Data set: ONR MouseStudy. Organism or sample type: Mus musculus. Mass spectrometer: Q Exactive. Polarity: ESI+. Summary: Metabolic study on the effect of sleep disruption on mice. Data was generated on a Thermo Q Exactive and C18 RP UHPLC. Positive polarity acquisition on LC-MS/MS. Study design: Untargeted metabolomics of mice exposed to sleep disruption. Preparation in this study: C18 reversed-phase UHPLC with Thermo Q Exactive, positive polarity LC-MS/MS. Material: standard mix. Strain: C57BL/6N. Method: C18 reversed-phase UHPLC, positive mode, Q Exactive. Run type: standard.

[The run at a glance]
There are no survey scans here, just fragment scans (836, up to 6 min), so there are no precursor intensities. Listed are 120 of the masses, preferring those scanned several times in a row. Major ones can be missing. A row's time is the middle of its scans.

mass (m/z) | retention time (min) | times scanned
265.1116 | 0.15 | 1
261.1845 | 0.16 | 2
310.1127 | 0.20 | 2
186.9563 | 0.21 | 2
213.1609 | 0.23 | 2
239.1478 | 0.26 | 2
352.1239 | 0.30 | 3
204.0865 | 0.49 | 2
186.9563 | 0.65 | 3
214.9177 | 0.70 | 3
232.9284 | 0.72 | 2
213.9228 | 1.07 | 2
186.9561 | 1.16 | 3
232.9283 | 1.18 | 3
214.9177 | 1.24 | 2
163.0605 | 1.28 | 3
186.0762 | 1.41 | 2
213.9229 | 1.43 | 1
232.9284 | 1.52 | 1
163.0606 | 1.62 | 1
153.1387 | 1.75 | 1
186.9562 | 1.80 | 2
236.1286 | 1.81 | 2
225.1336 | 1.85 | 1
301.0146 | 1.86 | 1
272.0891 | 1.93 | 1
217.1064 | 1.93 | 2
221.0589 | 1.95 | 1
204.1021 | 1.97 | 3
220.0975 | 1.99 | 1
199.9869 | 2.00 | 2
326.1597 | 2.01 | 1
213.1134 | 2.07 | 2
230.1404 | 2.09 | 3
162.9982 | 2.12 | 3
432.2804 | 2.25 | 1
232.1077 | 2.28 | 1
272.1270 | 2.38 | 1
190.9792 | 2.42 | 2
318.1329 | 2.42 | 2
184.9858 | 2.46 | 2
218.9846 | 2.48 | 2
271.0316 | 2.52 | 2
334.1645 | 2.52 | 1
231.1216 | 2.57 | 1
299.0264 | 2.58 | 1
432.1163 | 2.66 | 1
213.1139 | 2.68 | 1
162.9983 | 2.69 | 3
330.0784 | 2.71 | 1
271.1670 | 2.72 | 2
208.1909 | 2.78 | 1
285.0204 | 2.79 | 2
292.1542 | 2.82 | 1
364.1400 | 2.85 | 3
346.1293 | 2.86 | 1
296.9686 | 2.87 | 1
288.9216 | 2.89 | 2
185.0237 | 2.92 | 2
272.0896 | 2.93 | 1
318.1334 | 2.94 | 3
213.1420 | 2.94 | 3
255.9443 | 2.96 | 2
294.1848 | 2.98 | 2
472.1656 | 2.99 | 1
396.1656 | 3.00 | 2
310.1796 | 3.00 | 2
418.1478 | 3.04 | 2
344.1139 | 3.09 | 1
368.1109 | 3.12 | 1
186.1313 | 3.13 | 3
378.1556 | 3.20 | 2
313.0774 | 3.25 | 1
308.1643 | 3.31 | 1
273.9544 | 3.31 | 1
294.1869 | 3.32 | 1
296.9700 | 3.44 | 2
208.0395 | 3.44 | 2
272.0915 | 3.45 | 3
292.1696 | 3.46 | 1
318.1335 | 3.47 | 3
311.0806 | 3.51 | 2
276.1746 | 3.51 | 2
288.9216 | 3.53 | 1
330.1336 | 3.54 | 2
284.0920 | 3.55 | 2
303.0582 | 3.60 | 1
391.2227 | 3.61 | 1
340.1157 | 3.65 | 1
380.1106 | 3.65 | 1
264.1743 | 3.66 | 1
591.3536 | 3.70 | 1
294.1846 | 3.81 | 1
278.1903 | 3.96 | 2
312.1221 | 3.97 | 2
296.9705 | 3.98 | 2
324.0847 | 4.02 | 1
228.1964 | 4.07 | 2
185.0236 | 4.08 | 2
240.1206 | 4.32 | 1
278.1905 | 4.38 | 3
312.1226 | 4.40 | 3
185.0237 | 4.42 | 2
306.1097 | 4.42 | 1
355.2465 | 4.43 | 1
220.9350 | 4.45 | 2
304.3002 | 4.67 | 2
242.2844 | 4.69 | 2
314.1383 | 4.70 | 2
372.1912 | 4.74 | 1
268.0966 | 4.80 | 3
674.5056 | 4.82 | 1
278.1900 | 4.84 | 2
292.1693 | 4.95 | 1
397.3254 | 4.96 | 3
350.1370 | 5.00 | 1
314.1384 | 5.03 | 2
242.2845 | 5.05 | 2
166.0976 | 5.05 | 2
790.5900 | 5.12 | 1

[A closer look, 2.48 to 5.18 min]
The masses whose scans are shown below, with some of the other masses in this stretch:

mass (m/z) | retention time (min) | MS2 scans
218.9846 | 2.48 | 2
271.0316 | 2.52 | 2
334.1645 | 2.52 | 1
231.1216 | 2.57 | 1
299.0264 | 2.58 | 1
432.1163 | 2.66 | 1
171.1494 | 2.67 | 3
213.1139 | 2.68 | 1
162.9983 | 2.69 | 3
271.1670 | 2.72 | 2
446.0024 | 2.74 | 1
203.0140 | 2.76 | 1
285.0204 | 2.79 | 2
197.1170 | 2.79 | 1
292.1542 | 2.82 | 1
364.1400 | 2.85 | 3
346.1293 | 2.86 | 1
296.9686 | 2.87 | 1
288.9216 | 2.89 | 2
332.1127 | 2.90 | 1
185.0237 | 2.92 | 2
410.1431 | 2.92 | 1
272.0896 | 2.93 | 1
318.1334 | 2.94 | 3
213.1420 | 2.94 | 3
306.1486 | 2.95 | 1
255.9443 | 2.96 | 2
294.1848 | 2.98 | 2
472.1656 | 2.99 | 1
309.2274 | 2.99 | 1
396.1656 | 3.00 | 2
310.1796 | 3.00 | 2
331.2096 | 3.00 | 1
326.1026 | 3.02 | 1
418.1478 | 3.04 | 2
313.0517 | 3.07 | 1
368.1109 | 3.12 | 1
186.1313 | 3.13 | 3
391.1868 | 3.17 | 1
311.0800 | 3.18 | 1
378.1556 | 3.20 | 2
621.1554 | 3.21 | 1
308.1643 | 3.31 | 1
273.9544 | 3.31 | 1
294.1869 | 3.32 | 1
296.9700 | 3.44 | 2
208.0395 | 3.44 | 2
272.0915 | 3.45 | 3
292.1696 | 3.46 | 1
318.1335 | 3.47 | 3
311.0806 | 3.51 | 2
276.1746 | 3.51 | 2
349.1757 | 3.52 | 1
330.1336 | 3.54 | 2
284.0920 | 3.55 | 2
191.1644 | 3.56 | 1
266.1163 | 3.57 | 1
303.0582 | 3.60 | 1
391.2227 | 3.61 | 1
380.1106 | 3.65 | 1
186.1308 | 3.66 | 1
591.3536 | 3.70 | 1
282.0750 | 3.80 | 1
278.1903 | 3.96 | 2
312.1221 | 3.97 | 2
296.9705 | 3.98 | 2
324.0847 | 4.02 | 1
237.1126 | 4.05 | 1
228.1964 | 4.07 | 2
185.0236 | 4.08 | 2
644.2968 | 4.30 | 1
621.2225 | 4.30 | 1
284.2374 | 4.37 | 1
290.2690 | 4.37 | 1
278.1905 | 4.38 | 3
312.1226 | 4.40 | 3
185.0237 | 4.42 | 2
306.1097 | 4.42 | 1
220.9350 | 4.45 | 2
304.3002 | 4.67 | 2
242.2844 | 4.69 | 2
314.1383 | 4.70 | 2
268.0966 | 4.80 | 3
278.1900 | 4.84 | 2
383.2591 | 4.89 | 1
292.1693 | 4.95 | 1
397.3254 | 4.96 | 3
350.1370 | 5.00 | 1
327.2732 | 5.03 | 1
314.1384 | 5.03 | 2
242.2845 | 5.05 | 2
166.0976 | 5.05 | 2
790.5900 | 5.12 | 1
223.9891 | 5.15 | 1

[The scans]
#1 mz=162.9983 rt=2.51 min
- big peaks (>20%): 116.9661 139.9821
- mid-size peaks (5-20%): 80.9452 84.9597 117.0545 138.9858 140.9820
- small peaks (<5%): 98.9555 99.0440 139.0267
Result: Likely inorganic or metal-containing ion. This scan alone may not settle the call.

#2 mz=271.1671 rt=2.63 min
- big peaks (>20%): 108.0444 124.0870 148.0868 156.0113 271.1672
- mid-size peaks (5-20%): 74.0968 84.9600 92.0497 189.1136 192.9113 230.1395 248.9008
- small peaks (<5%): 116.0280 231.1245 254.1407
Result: Ion formula probably C13H23N2O4+. This spectrum alone may not be enough to confirm it.

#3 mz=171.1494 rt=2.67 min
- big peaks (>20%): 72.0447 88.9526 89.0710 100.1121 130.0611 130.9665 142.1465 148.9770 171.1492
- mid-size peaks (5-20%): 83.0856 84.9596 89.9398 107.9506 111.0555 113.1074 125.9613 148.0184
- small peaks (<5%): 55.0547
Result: Ion C9H19N2O+, likely [M+H]+ of C9H18N2O; structure open.
Chance of each structure for C9H18N2O [M+H]+: 3-Cyclohexyl-1,1-dimethylurea, CN(C)C(=O)NC1CCCCC1: 32% | 1-Cyclohexyl-3-ethylurea, CCNC(=O)NC1CCCCC1: 4% | something else: 64%
Fragment ions: m/z 55.0547 C4H7+ | m/z 72.0447 C3H6NO+ | m/z 83.0856 C6H11+ | m/z 89.0710 C3H9N2O+ | m/z 100.1121 C6H14N+ | m/z 113.1074 C6H13N2+ | m/z 171.1492 C9H19N2O+ precursor

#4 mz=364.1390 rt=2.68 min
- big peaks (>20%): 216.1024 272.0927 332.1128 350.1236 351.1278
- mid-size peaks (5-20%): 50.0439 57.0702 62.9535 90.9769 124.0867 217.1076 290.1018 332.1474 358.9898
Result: Precursor loses CH4O to 332.1128. Candidate ion formulas, none certain: C18H22NO7+ 0.76. Under C18H22NO7+: fragment formulas: 350.1236 C17H20NO7+, 332.1128 C17H18NO6+, 290.1018 C15H16NO5+, 272.0927 C15H14NO4+, 216.1024 C13H14NO2+, 57.0702 C4H9+. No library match.

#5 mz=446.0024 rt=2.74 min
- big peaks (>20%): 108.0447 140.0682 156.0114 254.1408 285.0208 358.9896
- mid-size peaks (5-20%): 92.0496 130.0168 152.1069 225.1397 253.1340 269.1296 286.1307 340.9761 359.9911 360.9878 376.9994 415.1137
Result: Small ions: 108.0447 C6H6NO+, 92.0496 C6H6N+. No formula scored well. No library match.

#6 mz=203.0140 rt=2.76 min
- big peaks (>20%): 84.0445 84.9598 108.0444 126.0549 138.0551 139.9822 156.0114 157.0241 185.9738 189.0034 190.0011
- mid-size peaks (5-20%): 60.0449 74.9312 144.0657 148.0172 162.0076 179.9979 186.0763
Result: Small ions: 84.0445 C4H6NO+, 60.0449 C2H6NO+. Often a marker: 84.0445 (glutamate or glutamine fragment); isomers are possible. No formula scored well. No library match.

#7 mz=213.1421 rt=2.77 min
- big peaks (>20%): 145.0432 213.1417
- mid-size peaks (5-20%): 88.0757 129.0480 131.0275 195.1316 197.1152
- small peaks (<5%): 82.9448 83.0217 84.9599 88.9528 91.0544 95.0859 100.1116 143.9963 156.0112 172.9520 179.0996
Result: Precursor loses H2O to 195.1316. Small ions: 100.1116 C6H14N+, 95.0859 C7H11+. No formula scored well. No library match.

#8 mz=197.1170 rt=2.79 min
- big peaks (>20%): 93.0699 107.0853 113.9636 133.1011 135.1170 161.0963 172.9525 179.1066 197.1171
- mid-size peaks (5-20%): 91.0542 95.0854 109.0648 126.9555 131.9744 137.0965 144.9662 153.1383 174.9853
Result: C11H16O3, [M+H]+: Loliolide or an isomer (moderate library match). CC1(C)CC(O)CC2(C)OC(=O)C=C12.
Fragment ions: m/z 91.0542 C7H7+ | m/z 93.0699 C7H9+ | m/z 95.0854 C7H11+ | m/z 107.0853 C8H11+ | m/z 109.0648 C7H9O+ | m/z 133.1011 C10H13+ | m/z 135.1170 C10H15+ | m/z 137.0965 C9H13O+ | m/z 161.0963 C11H13O+ | m/z 179.1066 C11H15O2+ | m/z 197.1171 C11H17O3+ precursor

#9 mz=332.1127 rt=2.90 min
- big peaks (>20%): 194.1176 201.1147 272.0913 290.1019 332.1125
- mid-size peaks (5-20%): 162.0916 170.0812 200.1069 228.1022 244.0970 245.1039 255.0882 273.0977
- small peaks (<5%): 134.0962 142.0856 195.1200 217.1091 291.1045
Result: Ion formula probably C17H18NO6+.
Fragment ions: m/z 134.0962 C9H12N+ | m/z 142.0856 C7H12NO2+ | m/z 162.0916 C10H12NO+ | m/z 170.0812 C8H12NO3+ | m/z 200.1069 C13H14NO+ | m/z 201.1147 C13H15NO+• | m/z 217.1091 C13H15NO2+• | m/z 228.1022 C14H14NO2+ | m/z 244.0970 C14H14NO3+ | m/z 245.1039 C14H15NO3+• | m/z 255.0882 C15H13NO3+• | m/z 272.0913 C15H14NO4+ | m/z 273.0977 C15H15NO4+• | m/z 290.1019 C15H16NO5+ | m/z 332.1125 C17H18NO6+ precursor

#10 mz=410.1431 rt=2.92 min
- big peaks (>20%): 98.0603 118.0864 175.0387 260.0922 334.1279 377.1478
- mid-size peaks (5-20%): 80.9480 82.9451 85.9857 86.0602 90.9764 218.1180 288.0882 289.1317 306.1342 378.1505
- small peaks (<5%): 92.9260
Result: Small ions: 118.0864 C5H12NO2+, 86.0602 C4H8NO+. Candidate ion formulas, none certain: C19H24NO9+ 0.34. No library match.

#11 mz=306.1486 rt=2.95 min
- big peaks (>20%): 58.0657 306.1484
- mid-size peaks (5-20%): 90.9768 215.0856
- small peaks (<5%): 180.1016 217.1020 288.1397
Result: Ion formula probably C20H20NO2+.
Fragment ions: m/z 58.0657 C3H8N+ | m/z 180.1016 C10H14NO2+ | m/z 215.0856 C17H11+ | m/z 217.1020 C17H13+ | m/z 288.1397 C20H18NO+ | m/z 306.1484 C20H20NO2+ precursor

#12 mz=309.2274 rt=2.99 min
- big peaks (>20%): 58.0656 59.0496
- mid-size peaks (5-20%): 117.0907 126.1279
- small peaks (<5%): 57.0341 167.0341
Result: [M+H]+ of C15H32O6; best candidate, uncertain: PPG (5), CC(O)COC(C)COC(C)COC(C)COC(C)CO. This scan alone may not settle the call.
Chance of each structure for C15H32O6 [M+H]+: PPG (5), CC(O)COC(C)COC(C)COC(C)COC(C)CO: 67% | something else: 33%
Fragment ions: m/z 57.0341 C3H5O+ | m/z 59.0496 C3H7O+ | m/z 117.0907 C6H13O2+

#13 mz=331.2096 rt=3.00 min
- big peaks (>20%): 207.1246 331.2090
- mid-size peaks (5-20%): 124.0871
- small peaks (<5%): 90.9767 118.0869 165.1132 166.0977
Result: Comes out with scan 12, and together they fit one molecule, C15H32O6, as [M+H]+ there and [M+Na]+ here. So this ion is probably C15H32NaO6+.

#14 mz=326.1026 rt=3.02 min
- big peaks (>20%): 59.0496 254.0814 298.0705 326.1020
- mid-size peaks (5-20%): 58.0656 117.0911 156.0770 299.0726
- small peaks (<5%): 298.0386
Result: Ion C18H16NO5+, likely [M+H]+ of C18H15NO5; structure open.
Fragment ions: m/z 58.0656 C3H8N+ | m/z 59.0496 C3H7O+ | m/z 254.0814 C15H12NO3+ | m/z 298.0705 C16H12NO5+ | m/z 326.1020 C18H16NO5+ precursor

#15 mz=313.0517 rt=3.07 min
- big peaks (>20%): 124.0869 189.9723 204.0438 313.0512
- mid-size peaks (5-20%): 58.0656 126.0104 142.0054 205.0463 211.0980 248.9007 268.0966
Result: [M+H]+ of C12H13ClN4O2S; best candidate, uncertain: Cc1cc(C)nc(NS(=O)(=O)c2ccc(N)c(Cl)c2)n1.
Chance of each structure for C12H13ClN4O2S [M+H]+: Cc1cc(C)nc(NS(=O)(=O)c2ccc(N)c(Cl)c2)n1: 53% | Cc1cc(C)nc(NS(=O)(=O)c2ccc(N)cc2Cl)n1: 16% | Cc1cc(C)nc(NS(=O)(=O)c2ccc(NCl)cc2)n1: 4% | something else: 27%
Fragment ions: m/z 58.0656 C3H8N+ | m/z 124.0869 C6H10N3+ | m/z 126.0104 C6H5ClN+ | m/z 142.0054 C6H5ClNO+ | m/z 189.9723 C6H5ClNO2S+ | m/z 204.0438 C11H9ClN2+• | m/z 211.0980 C12H11N4+ | m/z 313.0512 C12H14ClN4O2S+ precursor

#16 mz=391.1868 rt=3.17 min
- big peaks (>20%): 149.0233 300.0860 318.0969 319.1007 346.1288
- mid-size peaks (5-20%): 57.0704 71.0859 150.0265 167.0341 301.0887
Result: Precursor loses C2H7N to 346.1288. Small ions: 71.0859 C5H11+, 57.0704 C4H9+. Candidate ion formulas, none certain: C20H27N2O6+ 0.16. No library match.

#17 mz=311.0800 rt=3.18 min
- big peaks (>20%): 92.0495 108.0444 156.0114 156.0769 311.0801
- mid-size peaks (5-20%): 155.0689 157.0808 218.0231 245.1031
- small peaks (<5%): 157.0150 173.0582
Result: Sulfadimethoxine, C12H14N4O4S, [M+H]+, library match (level 2). SMILES COc1cc(NS(=O)(=O)c2ccc(N)cc2)nc(OC)n1 Alternative with the same formula: Sulfadoxine (COc1ncnc(NS(=O)(=O)c2ccc(N)cc2)c1OC). (Benzene and substituted derivatives).
Fragment ions: m/z 92.0495 C6H6N+ | m/z 108.0444 C6H6NO+ | m/z 156.0114 C6H6NO2S+ | m/z 156.0769 C6H10N3O2+ | m/z 218.0231 C6H8N3O4S+ | m/z 245.1031 C12H13N4O2+ | m/z 311.0801 C12H15N4O4S+ precursor

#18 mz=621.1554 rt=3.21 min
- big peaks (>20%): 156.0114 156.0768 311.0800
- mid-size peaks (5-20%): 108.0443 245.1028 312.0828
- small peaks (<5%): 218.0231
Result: Elutes with scan 17, and the two masses fit one molecule, C12H14N4O4S, as [M+H]+ there and [2M+H]+ here. So this ion is probably C24H29N8O8S2+.
Fragment ions: m/z 108.0443 C6H6NO+ | m/z 156.0114 C6H6NO2S+ | m/z 156.0768 C6H10N3O2+

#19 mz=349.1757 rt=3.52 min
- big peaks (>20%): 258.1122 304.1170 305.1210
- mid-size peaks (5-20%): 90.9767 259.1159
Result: Precursor loses C2H7N to 304.1170, C3H9NO2 to 258.1122. Candidate ion formulas, none certain: C18H25N2O5+ 0.32. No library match.

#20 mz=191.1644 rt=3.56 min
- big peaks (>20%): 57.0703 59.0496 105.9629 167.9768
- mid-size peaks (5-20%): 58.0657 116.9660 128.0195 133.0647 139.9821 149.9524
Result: Ion C10H23O3+, likely [M+H]+ of C10H22O3; structure open.
Chance of each structure for C10H22O3 [M+H]+: 1-(1-butoxypropan-2-yloxy)propan-2-ol, CCCCOCC(C)OCC(C)O: 21% | 3-(3-butoxypropoxy)propan-1-ol, CCCCOCCCOCCCO (in silico): 5% | 2-(2-butoxypropoxy)propan-1-ol, CCCCOC(C)COC(C)CO: 4% | something else: 70%
Fragment ions: m/z 57.0703 C4H9+ | m/z 59.0496 C3H7O+

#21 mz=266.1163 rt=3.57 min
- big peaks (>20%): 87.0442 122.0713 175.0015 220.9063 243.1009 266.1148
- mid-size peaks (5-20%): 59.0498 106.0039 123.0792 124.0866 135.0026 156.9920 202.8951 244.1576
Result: Small ions: 87.0442 C4H7O2+, 59.0498 C3H7O+. No formula scored well. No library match.

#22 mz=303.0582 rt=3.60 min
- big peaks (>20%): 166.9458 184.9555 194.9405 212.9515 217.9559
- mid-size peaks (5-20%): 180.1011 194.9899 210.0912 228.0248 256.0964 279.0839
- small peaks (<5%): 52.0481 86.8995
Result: Likely inorganic or metal-containing ion.

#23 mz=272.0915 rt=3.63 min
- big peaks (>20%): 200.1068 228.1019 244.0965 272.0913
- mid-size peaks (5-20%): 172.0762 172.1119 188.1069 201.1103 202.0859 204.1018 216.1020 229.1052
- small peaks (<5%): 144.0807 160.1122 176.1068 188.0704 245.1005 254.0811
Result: Ion formula C15H14NO4+; adduct and structure open.
Fragment ions: m/z 144.0807 C10H10N+ | m/z 172.0762 C11H10NO+ | m/z 172.1119 C12H14N+ | m/z 188.0704 C11H10NO2+ | m/z 188.1069 C12H14NO+ | m/z 200.1068 C13H14NO+ | m/z 202.0859 C12H12NO2+ | m/z 216.1020 C13H14NO2+ | m/z 228.1019 C14H14NO2+ | m/z 244.0965 C14H14NO3+ | m/z 254.0811 C15H12NO3+ | m/z 272.0913 C15H14NO4+ precursor

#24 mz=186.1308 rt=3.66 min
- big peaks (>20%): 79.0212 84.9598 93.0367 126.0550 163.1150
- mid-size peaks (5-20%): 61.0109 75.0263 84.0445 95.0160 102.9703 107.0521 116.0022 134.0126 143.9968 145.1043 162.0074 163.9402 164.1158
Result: No formula scored well. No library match.

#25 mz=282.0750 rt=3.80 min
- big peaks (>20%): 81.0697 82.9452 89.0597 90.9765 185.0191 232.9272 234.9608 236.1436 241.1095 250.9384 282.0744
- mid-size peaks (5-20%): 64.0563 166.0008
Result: Small ions: 89.0597 C4H9O2+, 81.0697 C6H9+. Often a marker: 89.0597 (polyethylene glycol unit); isomers are possible. No formula scored well. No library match.

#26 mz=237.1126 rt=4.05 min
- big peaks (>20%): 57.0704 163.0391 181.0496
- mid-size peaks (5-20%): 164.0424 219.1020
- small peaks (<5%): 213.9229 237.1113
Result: Ion C13H17O4+, likely [M+H]+ of C13H16O4; structure open.
Chance of each structure for C13H16O4 [M+H]+: butyl (E)-3-(3,4-dihydroxyphenyl)prop-2-enoate, CCCCOC(=O)C=Cc1ccc(O)c(O)c1: 15% | tert-butyl (E)-3-(3,4-dihydroxyphenyl)prop-2-enoate, CC(C)(C)OC(=O)C=Cc1ccc(O)c(O)c1: 7% | 2-methylpropyl 3-(3,4-dihydroxyphenyl)prop-2-enoate, CC(C)COC(=O)C=Cc1ccc(O)c(O)c1: 3% | something else: 75%
Fragment ions: m/z 57.0704 C4H9+ | m/z 163.0391 C9H7O3+ | m/z 181.0496 C9H9O4+ | m/z 219.1020 C13H15O3+ | m/z 237.1113 C13H17O4+ precursor

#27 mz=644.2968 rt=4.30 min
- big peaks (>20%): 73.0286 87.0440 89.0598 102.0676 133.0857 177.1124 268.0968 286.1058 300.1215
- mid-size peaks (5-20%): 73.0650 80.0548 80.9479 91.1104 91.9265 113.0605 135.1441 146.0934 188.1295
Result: Small ions: 113.0605 C6H9O2+, 89.0598 C4H9O2+, 87.0440 C4H7O2+, 73.0286 C3H5O2+. Often a marker: 89.0598 (polyethylene glycol unit); isomers are possible. No formula scored well. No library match.

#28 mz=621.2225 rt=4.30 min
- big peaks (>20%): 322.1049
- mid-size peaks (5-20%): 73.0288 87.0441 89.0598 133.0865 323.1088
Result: Ion C34H34N2NaO8+, likely [2M+Na]+ of C17H17NO4; structure open. Another ion of the same compound would help confirm this.
Fragment ions: m/z 73.0288 C3H5O2+ | m/z 87.0441 C4H7O2+ | m/z 322.1049 C17H17NNaO4+

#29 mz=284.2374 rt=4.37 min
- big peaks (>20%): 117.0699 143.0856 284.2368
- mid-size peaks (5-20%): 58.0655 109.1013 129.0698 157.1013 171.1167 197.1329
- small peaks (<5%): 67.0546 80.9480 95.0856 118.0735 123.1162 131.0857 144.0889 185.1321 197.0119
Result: Ion C20H30N+, likely [M+H]+ of C20H29N; structure open.
Chance of each structure for C20H29N [M+H]+: CN(C)CCC=C1c2ccccc2CCC2CCCCC12: 28% | something else: 72%
Fragment ions: m/z 58.0655 C3H8N+ | m/z 67.0546 C5H7+ | m/z 95.0856 C7H11+ | m/z 109.1013 C8H13+ | m/z 117.0699 C9H9+ | m/z 123.1162 C9H15+ | m/z 129.0698 C10H9+ | m/z 131.0857 C10H11+ | m/z 143.0856 C11H11+ | m/z 157.1013 C12H13+ | m/z 171.1167 C13H15+ | m/z 185.1321 C14H17+ | m/z 197.1329 C15H17+ | m/z 284.2368 C20H30N+ precursor

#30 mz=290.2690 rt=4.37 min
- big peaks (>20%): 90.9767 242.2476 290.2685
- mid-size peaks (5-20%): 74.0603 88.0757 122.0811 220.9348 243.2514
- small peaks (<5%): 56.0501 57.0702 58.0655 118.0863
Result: Ion formula probably C16H36NO3+. This spectrum alone may not be enough to confirm it.

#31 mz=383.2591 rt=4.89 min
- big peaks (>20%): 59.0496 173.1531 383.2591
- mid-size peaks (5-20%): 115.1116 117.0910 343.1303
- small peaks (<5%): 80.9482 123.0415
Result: Candidate ion formulas, none certain: C25H35O3+ 0.63. Under C25H35O3+: peaks explained: 173.1531 C10H21O2+, 117.0910 C6H13O2+, 115.1116 C7H15O+, 59.0496 C3H7O+. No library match.

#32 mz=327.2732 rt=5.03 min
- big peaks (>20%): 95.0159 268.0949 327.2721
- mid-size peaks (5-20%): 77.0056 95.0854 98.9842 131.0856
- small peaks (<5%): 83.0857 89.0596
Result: Small ions: 95.0854 C7H11+. No formula scored well. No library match.

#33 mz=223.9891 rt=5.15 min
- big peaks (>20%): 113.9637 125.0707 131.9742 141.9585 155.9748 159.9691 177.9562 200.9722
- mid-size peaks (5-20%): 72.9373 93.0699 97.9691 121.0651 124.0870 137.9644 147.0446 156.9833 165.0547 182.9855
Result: Likely inorganic or metal-containing ion.

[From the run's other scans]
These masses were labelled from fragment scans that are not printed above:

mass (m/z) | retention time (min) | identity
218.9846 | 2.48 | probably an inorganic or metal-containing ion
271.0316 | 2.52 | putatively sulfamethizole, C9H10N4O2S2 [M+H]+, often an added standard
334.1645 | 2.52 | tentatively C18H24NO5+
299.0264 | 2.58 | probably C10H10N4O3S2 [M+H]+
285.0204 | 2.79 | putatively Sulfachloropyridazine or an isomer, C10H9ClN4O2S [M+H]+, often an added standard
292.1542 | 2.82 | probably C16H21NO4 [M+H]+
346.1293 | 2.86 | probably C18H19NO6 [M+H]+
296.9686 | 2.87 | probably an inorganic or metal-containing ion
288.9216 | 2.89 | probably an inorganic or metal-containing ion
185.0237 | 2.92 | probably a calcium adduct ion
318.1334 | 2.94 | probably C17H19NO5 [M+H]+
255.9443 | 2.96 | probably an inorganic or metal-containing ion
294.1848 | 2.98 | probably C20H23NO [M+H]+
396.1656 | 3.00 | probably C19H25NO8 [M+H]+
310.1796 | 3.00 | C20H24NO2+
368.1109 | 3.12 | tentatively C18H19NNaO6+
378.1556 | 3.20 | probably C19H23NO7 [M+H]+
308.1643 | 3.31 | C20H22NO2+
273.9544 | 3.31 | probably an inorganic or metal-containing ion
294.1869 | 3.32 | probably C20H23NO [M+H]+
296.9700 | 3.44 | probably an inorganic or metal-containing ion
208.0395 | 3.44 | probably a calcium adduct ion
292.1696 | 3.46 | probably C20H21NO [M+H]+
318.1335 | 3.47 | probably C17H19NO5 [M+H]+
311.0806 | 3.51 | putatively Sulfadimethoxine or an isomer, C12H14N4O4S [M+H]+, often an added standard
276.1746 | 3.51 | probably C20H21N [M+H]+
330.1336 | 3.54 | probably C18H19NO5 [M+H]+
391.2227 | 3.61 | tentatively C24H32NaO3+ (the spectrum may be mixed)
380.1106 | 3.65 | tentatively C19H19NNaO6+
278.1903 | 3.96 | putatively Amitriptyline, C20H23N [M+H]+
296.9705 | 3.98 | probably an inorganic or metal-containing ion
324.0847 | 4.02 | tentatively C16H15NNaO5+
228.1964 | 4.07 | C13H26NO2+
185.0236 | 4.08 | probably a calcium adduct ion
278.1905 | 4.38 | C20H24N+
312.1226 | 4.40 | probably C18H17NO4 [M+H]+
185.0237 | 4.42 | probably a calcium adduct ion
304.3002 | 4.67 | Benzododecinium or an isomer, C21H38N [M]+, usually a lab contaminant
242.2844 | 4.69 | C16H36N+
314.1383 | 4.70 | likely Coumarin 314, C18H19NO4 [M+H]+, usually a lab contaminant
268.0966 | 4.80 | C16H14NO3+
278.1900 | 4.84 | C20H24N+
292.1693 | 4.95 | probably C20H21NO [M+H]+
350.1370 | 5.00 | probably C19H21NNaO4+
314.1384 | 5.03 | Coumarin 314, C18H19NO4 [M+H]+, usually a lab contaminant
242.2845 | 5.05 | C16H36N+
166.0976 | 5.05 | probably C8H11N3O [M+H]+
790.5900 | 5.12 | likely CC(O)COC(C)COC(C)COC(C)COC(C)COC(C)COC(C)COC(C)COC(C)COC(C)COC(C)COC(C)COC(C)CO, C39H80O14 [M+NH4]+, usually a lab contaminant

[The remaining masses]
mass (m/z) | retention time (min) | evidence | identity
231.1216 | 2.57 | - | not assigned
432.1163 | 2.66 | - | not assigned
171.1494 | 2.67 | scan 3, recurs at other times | probably C9H18N2O [M+H]+ (perhaps background, or a peak's tail)
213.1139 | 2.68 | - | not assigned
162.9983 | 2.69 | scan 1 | probably an inorganic or metal-containing ion
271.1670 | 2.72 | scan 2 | tentatively C13H23N2O4+
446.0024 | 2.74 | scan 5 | not assigned
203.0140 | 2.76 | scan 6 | not assigned
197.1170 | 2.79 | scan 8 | tentatively Loliolide or an isomer, C11H16O3 [M+H]+
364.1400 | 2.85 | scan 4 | not assigned
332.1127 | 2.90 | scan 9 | tentatively C17H18NO6+
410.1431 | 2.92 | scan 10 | not assigned
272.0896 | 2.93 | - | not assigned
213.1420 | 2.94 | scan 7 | not assigned
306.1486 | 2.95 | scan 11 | tentatively C20H20NO2+
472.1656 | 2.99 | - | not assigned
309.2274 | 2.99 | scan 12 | tentatively PPG (5), C15H32O6 [M+H]+, usually a lab contaminant
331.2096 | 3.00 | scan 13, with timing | probably [M+Na]+ of the molecule that gives 309.2274 (tentatively PPG (5)), usually a lab contaminant
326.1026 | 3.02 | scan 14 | probably C18H15NO5 [M+H]+
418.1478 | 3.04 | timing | probably [M+Na]+ of the molecule that gives 396.1656 (C19H25NO8)
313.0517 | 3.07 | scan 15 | tentatively Cc1cc(C)nc(NS(=O)(=O)c2ccc(N)c(Cl)c2)n1, C12H13ClN4O2S [M+H]+, often an added standard
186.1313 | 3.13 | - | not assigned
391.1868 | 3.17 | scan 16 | not assigned
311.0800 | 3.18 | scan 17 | putatively Sulfadimethoxine or an isomer, C12H14N4O4S [M+H]+, often an added standard
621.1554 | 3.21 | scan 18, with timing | probably [2M+H]+ of the molecule that gives 311.0800 (putatively Sulfadimethoxine or an isomer), often an added standard
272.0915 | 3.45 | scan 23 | C15H14NO4+
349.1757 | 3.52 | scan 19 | not assigned
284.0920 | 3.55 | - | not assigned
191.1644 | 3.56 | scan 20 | probably C10H22O3 [M+H]+
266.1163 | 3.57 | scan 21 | not assigned
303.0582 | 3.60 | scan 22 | probably an inorganic or metal-containing ion
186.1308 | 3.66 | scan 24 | not assigned
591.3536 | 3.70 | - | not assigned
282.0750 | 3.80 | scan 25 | not assigned
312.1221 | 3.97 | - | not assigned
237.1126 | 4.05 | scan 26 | probably C13H16O4 [M+H]+
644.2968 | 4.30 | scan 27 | not assigned
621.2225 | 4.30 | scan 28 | probably C17H17NO4 [2M+Na]+
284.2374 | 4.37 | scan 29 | probably C20H29N [M+H]+
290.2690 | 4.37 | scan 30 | tentatively C16H36NO3+
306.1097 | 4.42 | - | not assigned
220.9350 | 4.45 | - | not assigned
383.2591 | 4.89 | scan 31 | not assigned
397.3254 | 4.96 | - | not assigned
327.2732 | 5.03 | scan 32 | not assigned
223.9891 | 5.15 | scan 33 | probably an inorganic or metal-containing ion

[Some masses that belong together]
- At 2.99 min, 2 masses probably come from one molecule, tentatively PPG (5) (C15H32O6), usually a lab contaminant: 309.2274 [M+H]+ and 331.2096 [M+Na]+.
- At 3.00 min, 2 masses probably come from one molecule, C19H25NO8: 396.1656 [M+H]+ and 418.1478 [M+Na]+.
- At 3.18 min, 2 masses probably come from one molecule, putatively Sulfadimethoxine or an isomer (C12H14N4O4S), often an added standard: 311.0800 [M+H]+ and 621.1554 [2M+H]+.